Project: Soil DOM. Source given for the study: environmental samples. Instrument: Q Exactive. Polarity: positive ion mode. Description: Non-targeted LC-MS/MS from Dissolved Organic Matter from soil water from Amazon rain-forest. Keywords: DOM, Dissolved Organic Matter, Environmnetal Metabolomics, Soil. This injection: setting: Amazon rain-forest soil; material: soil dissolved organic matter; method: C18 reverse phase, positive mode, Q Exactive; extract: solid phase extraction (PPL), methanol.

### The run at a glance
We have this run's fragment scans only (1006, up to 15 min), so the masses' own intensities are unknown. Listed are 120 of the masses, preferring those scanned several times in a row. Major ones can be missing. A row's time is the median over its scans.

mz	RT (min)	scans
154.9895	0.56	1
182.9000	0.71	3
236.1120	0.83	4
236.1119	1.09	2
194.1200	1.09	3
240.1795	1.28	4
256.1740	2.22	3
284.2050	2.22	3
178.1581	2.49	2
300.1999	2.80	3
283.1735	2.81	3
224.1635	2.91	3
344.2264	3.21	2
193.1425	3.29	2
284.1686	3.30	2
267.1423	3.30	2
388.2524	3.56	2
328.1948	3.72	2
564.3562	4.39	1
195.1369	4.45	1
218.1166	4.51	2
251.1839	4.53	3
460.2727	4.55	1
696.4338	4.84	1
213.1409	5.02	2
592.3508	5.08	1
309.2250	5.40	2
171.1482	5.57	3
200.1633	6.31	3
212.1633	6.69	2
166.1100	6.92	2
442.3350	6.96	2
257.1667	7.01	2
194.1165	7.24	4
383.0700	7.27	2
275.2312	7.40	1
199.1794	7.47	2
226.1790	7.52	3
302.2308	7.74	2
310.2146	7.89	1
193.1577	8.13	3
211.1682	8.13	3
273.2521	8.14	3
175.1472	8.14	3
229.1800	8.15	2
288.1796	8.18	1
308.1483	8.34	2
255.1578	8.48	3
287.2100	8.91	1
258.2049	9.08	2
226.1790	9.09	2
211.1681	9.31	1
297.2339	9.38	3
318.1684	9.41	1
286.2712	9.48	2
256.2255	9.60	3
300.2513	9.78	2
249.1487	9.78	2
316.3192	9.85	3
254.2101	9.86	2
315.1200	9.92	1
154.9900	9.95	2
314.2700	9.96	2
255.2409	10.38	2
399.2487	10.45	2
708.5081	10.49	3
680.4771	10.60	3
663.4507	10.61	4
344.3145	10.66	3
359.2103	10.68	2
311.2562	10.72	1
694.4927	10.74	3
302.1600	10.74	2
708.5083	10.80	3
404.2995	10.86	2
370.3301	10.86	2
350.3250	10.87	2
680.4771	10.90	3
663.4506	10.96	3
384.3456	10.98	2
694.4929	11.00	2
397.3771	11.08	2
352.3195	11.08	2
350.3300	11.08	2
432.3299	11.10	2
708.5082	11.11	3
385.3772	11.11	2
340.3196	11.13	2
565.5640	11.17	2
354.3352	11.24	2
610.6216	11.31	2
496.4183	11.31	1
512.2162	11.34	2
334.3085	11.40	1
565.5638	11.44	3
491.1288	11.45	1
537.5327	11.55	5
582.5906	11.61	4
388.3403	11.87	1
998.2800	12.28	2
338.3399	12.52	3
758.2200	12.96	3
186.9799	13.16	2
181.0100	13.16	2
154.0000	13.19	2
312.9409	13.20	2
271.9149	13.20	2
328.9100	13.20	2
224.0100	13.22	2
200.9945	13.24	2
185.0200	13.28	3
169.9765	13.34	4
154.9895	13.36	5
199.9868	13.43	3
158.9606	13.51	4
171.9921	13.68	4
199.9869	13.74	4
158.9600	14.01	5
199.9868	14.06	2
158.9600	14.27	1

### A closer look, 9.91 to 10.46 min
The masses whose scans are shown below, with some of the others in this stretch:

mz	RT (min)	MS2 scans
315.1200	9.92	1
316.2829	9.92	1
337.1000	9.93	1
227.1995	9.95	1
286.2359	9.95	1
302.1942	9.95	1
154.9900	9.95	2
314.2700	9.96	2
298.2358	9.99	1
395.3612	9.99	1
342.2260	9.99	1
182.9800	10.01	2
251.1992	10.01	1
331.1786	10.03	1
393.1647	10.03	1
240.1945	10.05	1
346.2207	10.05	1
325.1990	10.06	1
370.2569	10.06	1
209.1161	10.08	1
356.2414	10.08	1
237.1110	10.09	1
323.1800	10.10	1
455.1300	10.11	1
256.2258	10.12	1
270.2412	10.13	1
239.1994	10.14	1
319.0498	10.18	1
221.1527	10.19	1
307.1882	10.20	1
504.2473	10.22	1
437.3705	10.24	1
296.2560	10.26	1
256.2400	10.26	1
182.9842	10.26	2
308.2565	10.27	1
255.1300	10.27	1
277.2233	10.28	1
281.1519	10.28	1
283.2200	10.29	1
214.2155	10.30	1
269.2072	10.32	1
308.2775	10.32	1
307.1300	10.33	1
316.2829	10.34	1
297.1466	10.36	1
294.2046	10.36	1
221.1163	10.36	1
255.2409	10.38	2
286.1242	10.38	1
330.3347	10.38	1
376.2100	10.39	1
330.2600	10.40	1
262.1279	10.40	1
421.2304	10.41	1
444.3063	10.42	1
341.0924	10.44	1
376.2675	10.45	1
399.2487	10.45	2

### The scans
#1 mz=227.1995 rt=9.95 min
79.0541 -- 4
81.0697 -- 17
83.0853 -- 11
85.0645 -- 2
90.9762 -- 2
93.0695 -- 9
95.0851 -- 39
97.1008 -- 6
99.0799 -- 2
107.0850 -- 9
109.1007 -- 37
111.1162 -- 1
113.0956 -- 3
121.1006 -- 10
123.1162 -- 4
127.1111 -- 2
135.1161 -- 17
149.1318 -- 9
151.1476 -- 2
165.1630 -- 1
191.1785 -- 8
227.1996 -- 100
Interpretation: The ion is C14H27O2+.
Assigned peaks: 227.1996: precursor | 191.1785: C14H23+ | 151.1476: C11H19+ | 149.1318: C11H17+ | 127.1111: C8H15O+ | 123.1162: C9H15+ | 121.1006: C9H13+ | 113.0956: C7H13O+ | 109.1007: C8H13+ | 107.0850: C8H11+ | 99.0799: C6H11O+ | 97.1008: C7H13+ | 95.0851: C7H11+ | 93.0695: C7H9+ | 85.0645: C5H9O+ | 83.0853: C6H11+ | 81.0697: C6H9+ | 79.0541: C6H7+

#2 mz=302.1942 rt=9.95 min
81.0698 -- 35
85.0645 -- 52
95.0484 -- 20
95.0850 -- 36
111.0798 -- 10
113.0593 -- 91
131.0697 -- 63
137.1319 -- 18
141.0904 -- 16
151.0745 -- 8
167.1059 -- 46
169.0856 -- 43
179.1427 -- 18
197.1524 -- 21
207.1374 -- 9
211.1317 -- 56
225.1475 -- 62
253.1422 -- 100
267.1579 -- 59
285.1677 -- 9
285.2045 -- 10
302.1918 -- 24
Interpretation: The ion is C15H28NO5+.
Assigned peaks: 302.1918: precursor | 285.1677: C15H25O5+ | 267.1579: C15H23O4+ | 253.1422: C14H21O4+ | 225.1475: C13H21O3+ | 211.1317: C12H19O3+ | 207.1374: C13H19O2+ | 197.1524: C12H21O2+ | 179.1427: C12H19O+ | 169.0856: C9H13O3+ | 167.1059: C10H15O2+ | 151.0745: C9H11O2+ | 141.0904: C8H13O2+ | 137.1319: C10H17+ | 131.0697: C6H11O3+ | 113.0593: C6H9O2+ | 111.0798: C7H11O+ | 95.0850: C7H11+ | 95.0484: C6H7O+ | 85.0645: C5H9O+ | 81.0698: C6H9+

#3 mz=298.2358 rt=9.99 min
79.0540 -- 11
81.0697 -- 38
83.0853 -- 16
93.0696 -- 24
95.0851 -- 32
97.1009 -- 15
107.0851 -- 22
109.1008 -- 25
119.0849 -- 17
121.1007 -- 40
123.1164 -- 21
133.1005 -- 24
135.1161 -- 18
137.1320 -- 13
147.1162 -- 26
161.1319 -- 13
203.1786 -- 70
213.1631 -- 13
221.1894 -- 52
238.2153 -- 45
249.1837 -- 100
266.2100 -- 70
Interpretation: The ion is C17H32NO3+.
Assigned peaks: 266.2100: C16H28NO2+ | 249.1837: C16H25O2+ | 238.2153: C15H28NO+ | 221.1894: C15H25O+ | 213.1631: C16H21+ | 203.1786: C15H23+ | 161.1319: C12H17+ | 147.1162: C11H15+ | 137.1320: C10H17+ | 135.1161: C10H15+ | 133.1005: C10H13+ | 123.1164: C9H15+ | 121.1007: C9H13+ | 119.0849: C9H11+ | 109.1008: C8H13+ | 107.0851: C8H11+ | 97.1009: C7H13+ | 95.0851: C7H11+ | 93.0696: C7H9+ | 83.0853: C6H11+ | 81.0697: C6H9+ | 79.0540: C6H7+

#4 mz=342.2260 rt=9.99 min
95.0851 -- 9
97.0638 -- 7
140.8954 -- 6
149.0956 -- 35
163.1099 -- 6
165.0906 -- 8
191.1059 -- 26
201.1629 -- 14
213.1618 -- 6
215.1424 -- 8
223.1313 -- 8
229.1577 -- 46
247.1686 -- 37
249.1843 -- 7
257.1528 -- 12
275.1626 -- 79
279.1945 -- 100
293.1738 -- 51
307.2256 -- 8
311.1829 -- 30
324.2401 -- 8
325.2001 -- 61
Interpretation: C18H32NO5+; most likely C18H28O5 as [M+NH4]+. No structure assigned.
Assigned peaks: 325.2001: C18H29O5+ | 311.1829: C17H27O5+ | 293.1738: C17H25O4+ | 279.1945: C17H27O3+ | 275.1626: C17H23O3+ | 257.1528: C17H21O2+ | 249.1843: C16H25O2+ | 247.1686: C16H23O2+ | 229.1577: C16H21O+ | 223.1313: C13H19O3+ | 215.1424: C15H19O+ | 201.1629: C15H21+ | 165.0906: C10H13O2+ | 149.0956: C10H13O+ | 97.0638: C6H9O+ | 95.0851: C7H11+

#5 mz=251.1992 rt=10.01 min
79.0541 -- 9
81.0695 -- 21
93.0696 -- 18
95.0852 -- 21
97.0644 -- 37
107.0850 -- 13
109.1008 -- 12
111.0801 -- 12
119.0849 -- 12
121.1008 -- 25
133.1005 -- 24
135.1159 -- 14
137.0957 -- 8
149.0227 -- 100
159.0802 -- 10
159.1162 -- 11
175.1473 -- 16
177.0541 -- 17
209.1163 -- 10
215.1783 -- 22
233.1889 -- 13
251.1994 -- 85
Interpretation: The ion is C16H27O2+.
Assigned peaks: 251.1994: precursor | 233.1889: C16H25O+ | 215.1783: C16H23+ | 175.1473: C13H19+ | 137.0957: C9H13O+ | 135.1159: C10H15+ | 133.1005: C10H13+ | 121.1008: C9H13+ | 119.0849: C9H11+ | 111.0801: C7H11O+ | 109.1008: C8H13+ | 107.0850: C8H11+ | 97.0644: C6H9O+ | 95.0852: C7H11+ | 93.0696: C7H9+ | 81.0695: C6H9+ | 79.0541: C6H7+

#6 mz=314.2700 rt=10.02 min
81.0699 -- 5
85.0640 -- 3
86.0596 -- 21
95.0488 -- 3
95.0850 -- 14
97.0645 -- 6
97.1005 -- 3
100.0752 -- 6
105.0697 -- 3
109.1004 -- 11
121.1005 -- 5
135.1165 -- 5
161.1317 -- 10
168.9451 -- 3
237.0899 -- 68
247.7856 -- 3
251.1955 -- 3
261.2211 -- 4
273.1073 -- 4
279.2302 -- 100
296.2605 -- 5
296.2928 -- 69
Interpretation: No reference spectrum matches. No formula scored well. Fragments with one fitting formula: 109.1004 C8H13+, 100.0752 C5H10NO+, 97.0645 C6H9O+, 95.0850 C7H11+, 86.0596 C4H8NO+, 81.0699 C6H9+.

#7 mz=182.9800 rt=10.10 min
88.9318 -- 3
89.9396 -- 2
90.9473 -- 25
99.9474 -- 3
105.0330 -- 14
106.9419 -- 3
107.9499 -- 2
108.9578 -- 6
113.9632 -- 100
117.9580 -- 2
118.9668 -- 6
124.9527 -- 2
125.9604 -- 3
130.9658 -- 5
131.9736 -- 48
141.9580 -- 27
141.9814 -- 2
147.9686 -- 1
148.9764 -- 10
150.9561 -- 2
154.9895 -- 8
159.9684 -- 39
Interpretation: Reads as inorganic or metal-containing ion.

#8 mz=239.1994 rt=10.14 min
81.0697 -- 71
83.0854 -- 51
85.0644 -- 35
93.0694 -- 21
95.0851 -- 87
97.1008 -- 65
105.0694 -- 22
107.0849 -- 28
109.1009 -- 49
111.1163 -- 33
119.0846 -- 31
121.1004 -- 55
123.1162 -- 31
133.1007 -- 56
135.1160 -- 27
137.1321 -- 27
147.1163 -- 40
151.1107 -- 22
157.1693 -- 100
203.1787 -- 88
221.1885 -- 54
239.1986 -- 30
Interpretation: C15H27O2+; most likely C15H26O2 as [M+H]+. No structure assigned.
Assigned peaks: 239.1986: precursor | 221.1885: C15H25O+ | 203.1787: C15H23+ | 151.1107: C10H15O+ | 137.1321: C10H17+ | 135.1160: C10H15+ | 123.1162: C9H15+ | 121.1004: C9H13+ | 119.0846: C9H11+ | 111.1163: C8H15+ | 109.1009: C8H13+ | 107.0849: C8H11+ | 105.0694: C8H9+ | 97.1008: C7H13+ | 95.0851: C7H11+ | 93.0694: C7H9+ | 85.0644: C5H9O+ | 83.0854: C6H11+ | 81.0697: C6H9+

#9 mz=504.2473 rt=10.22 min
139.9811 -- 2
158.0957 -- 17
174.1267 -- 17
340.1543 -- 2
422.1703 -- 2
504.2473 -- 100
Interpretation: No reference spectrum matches. Ranked ion formulas (unconfirmed): C29H34N3O5+, score 0.27. Fragments with one fitting formula: 174.1267 C12H16N+, 158.0957 C11H12N+.

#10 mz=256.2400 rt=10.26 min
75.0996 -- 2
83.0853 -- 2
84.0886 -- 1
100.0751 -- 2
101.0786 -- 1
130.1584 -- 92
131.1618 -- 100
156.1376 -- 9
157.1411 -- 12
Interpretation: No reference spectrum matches. No formula scored well.

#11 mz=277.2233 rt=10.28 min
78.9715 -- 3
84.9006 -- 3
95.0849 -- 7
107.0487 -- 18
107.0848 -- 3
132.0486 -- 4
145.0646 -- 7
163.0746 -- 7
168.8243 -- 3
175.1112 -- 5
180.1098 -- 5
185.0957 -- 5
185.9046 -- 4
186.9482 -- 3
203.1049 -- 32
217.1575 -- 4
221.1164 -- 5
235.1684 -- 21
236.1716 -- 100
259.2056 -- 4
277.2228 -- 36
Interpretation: The ion is C15H30N2NaO+. This ion alone may not settle the call. Much of the strong signal is not assigned to this ion.

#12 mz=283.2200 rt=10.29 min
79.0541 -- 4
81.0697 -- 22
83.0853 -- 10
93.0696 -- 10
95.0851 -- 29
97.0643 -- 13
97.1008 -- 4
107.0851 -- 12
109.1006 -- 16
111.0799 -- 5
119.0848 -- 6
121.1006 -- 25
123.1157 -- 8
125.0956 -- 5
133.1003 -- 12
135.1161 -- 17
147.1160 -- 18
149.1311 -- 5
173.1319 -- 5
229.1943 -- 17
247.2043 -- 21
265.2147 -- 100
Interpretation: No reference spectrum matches. No formula scored well. Fragments with one fitting formula: 135.1161 C10H15+, 123.1157 C9H15+, 121.1006 C9H13+, 109.1006 C8H13+, 107.0851 C8H11+, 95.0851 C7H11+, 93.0696 C7H9+, 83.0853 C6H11+, 81.0697 C6H9+.

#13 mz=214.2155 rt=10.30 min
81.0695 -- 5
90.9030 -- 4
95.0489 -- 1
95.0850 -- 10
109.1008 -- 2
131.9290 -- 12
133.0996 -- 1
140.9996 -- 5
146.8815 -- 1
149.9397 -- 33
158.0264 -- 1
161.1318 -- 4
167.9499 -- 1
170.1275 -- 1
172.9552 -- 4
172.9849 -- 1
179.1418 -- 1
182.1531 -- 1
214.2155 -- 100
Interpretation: Ion formula probably C13H28NO+.

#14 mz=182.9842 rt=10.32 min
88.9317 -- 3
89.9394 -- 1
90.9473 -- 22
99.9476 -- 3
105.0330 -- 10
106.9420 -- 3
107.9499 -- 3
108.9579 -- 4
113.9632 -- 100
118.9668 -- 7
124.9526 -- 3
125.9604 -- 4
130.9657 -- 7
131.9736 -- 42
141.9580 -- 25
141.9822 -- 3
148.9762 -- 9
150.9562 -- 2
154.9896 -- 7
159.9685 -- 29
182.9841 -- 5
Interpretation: Reads as inorganic or metal-containing ion.

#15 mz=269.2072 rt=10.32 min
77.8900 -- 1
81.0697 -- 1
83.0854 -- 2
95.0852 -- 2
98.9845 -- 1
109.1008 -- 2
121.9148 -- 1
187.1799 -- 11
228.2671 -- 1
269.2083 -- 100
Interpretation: The ion is C14H30NaO3+. This ion alone may not settle the call.

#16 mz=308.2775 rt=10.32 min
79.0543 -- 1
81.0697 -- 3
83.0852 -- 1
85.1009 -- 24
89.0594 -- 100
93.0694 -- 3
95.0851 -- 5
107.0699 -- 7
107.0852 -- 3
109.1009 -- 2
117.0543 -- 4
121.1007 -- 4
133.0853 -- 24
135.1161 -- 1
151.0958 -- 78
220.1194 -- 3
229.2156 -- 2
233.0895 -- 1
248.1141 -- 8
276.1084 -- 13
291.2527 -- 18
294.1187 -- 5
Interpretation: Tentatively 2-[2-(2-decoxyethoxy)ethoxy]ethanol, CCCCCCCCCCOCCOCCOCCO or a related isomer (C16H34O4, [M+NH4]+). Class: Organooxygen compounds.
Assigned peaks: 291.2527: C16H35O4+ | 151.0958: C6H15O4+ | 121.1007: C9H13+ | 107.0699: C4H11O3+ | 95.0851: C7H11+ | 85.1009: C6H13+

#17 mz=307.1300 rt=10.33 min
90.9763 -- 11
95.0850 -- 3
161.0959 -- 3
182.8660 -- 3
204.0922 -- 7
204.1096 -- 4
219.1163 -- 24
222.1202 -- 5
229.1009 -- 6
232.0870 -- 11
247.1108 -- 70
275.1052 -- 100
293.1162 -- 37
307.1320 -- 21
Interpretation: Ion formula probably C20H19O3+.
Assigned peaks: 307.1320: precursor | 293.1162: C19H17O3+ | 275.1052: C19H15O2+ | 247.1108: C18H15O+ | 232.0870: C17H12O+• | 229.1009: C18H13+ | 219.1163: C17H15+

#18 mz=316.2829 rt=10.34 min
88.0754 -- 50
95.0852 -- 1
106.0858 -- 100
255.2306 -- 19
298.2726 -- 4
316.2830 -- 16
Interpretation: Likely N,N-bis(2-hydroxyethyl)tetradecanamide, CCCCCCCCCCCCCC(=O)N(CCO)CCO or a close isomer (C18H37NO3, [M+H]+).
Assigned peaks: 316.2830: precursor | 255.2306: C16H31O2+ | 106.0858: C4H12NO2+ | 88.0754: C4H10NO+

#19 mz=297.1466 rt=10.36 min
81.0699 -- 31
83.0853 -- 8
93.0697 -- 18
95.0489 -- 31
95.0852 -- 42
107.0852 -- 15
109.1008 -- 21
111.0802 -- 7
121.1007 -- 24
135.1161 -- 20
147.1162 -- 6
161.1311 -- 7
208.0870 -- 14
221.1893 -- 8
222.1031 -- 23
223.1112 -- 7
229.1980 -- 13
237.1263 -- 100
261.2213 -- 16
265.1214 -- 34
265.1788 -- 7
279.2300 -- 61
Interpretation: Ion formula probably C19H21O3+.
Assigned peaks: 265.1214: C18H17O2+ | 237.1263: C17H17O+ | 223.1112: C16H15O+ | 222.1031: C16H14O+• | 208.0870: C15H12O+• | 161.1311: C12H17+ | 147.1162: C11H15+ | 135.1161: C10H15+ | 121.1007: C9H13+ | 111.0802: C7H11O+ | 109.1008: C8H13+ | 107.0852: C8H11+ | 95.0852: C7H11+ | 95.0489: C6H7O+ | 93.0697: C7H9+ | 83.0853: C6H11+ | 81.0699: C6H9+

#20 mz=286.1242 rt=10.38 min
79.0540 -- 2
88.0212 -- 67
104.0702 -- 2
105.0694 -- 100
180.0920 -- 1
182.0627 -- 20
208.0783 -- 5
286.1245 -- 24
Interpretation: C17H20NOS+; most likely C17H19NOS as [M+H]+. No structure assigned.
Ranked candidates for C17H19NOS [M+H]+: CC(c1ccccc1)c1ccc(OC(=S)N(C)C)cc1 (in silico) 10% | not listed 90%
Assigned peaks: 286.1245: precursor | 208.0783: C11H14NOS+ | 182.0627: C9H12NOS+ | 105.0694: C8H9+ | 88.0212: C3H6NS+

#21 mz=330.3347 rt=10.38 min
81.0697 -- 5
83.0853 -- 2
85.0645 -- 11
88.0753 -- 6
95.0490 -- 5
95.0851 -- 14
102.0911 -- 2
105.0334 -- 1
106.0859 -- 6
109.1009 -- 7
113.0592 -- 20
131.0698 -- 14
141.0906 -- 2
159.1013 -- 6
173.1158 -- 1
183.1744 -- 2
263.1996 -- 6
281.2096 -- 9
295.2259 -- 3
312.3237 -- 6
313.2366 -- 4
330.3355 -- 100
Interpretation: The ion is C20H44NO2+.

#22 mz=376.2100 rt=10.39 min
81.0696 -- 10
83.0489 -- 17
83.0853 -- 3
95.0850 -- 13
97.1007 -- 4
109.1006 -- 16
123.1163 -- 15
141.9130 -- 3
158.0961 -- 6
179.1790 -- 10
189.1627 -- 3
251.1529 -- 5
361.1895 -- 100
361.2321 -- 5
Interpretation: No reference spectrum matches. No formula scored well. Fragments with one fitting formula: 158.0961 C11H12N+, 123.1163 C9H15+, 109.1006 C8H13+, 95.0850 C7H11+, 83.0489 C5H7O+, 81.0696 C6H9+.

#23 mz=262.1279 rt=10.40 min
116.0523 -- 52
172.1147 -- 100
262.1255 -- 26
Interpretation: Ion formula probably C12H24NOS2+.
Ranked candidates for C12H23NOS2 [M+H]+: CCCCN(CCCC)C(=S)SCC(C)=O (in silico) 14% | not listed 86%
Assigned peaks: 262.1255: precursor | 172.1147: C9H18NS+ | 116.0523: C5H10NS+

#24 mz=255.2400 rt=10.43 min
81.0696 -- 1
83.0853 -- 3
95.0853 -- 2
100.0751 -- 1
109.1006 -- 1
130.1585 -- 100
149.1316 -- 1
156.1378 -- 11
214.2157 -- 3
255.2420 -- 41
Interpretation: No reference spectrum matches. No formula scored well. Fragments with one fitting formula: 130.1585 C8H20N+.

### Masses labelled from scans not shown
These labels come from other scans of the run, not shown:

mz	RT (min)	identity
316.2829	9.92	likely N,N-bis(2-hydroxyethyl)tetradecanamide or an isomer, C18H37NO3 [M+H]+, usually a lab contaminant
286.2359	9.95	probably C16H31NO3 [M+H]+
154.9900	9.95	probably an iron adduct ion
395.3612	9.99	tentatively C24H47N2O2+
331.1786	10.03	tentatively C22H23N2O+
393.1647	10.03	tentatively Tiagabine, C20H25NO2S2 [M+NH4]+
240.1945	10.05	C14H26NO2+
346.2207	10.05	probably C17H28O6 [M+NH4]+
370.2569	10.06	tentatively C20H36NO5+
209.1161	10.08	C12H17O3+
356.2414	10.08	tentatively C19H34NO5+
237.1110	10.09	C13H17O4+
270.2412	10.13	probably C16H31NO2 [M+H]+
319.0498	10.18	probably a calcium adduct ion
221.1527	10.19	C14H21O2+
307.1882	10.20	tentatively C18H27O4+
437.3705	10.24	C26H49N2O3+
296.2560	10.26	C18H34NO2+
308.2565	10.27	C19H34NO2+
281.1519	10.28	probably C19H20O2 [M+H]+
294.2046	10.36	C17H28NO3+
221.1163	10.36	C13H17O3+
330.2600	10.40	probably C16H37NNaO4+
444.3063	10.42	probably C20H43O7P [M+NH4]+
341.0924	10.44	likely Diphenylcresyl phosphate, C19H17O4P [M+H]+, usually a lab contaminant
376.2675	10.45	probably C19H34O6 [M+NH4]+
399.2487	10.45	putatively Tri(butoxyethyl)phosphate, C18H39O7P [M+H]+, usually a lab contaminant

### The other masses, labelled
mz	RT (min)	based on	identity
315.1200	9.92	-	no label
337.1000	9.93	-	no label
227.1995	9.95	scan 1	C14H27O2+
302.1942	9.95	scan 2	C15H28NO5+
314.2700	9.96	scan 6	no label
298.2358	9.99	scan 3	C17H32NO3+
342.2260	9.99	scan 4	probably C18H28O5 [M+NH4]+
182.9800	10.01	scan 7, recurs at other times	probably an inorganic or metal-containing ion (perhaps background, or a peak's tail)
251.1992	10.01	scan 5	C16H27O2+
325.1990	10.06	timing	probably [M+H]+ of the molecule that gives 342.2260 (C18H28O5)
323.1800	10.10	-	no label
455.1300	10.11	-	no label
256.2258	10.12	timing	probably [M+NH4]+ of the molecule that gives 239.1994 (C15H26O2)
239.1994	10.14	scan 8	probably C15H26O2 [M+H]+
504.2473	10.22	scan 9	no label
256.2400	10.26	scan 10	no label
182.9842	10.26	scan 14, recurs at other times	probably an inorganic or metal-containing ion (perhaps background, or a peak's tail)
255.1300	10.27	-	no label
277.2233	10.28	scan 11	probably C15H30N2NaO+ (the spectrum may be mixed)
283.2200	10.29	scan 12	no label
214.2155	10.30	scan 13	tentatively C13H28NO+
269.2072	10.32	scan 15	probably C14H30NaO3+
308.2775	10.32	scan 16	tentatively 2-[2-(2-decoxyethoxy)ethoxy]ethanol or an isomer, C16H34O4 [M+NH4]+, usually a lab contaminant
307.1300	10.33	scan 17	tentatively C20H19O3+
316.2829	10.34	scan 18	likely N,N-bis(2-hydroxyethyl)tetradecanamide or an isomer, C18H37NO3 [M+H]+, usually a lab contaminant
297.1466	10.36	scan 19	tentatively C19H21O3+
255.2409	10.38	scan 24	no label
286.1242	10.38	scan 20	probably C17H19NOS [M+H]+
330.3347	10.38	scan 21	probably C20H44NO2+
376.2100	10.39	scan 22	no label
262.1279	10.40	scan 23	tentatively C12H24NOS2+
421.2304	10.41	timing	probably [M+Na]+ of the molecule that gives 399.2487 (putatively Tri(butoxyethyl)phosphate), usually a lab contaminant

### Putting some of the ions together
- At 9.99 min, 2 masses probably come from one molecule, C18H28O5: 342.2260 [M+NH4]+ and 325.1990 [M+H]+.
- At 10.14 min, 2 masses probably come from one molecule, C15H26O2: 239.1994 [M+H]+ and 256.2258 [M+NH4]+.
- At 10.45 min, 2 masses probably come from one molecule, putatively Tri(butoxyethyl)phosphate (C18H39O7P), usually a lab contaminant: 399.2487 [M+H]+ and 421.2304 [M+Na]+.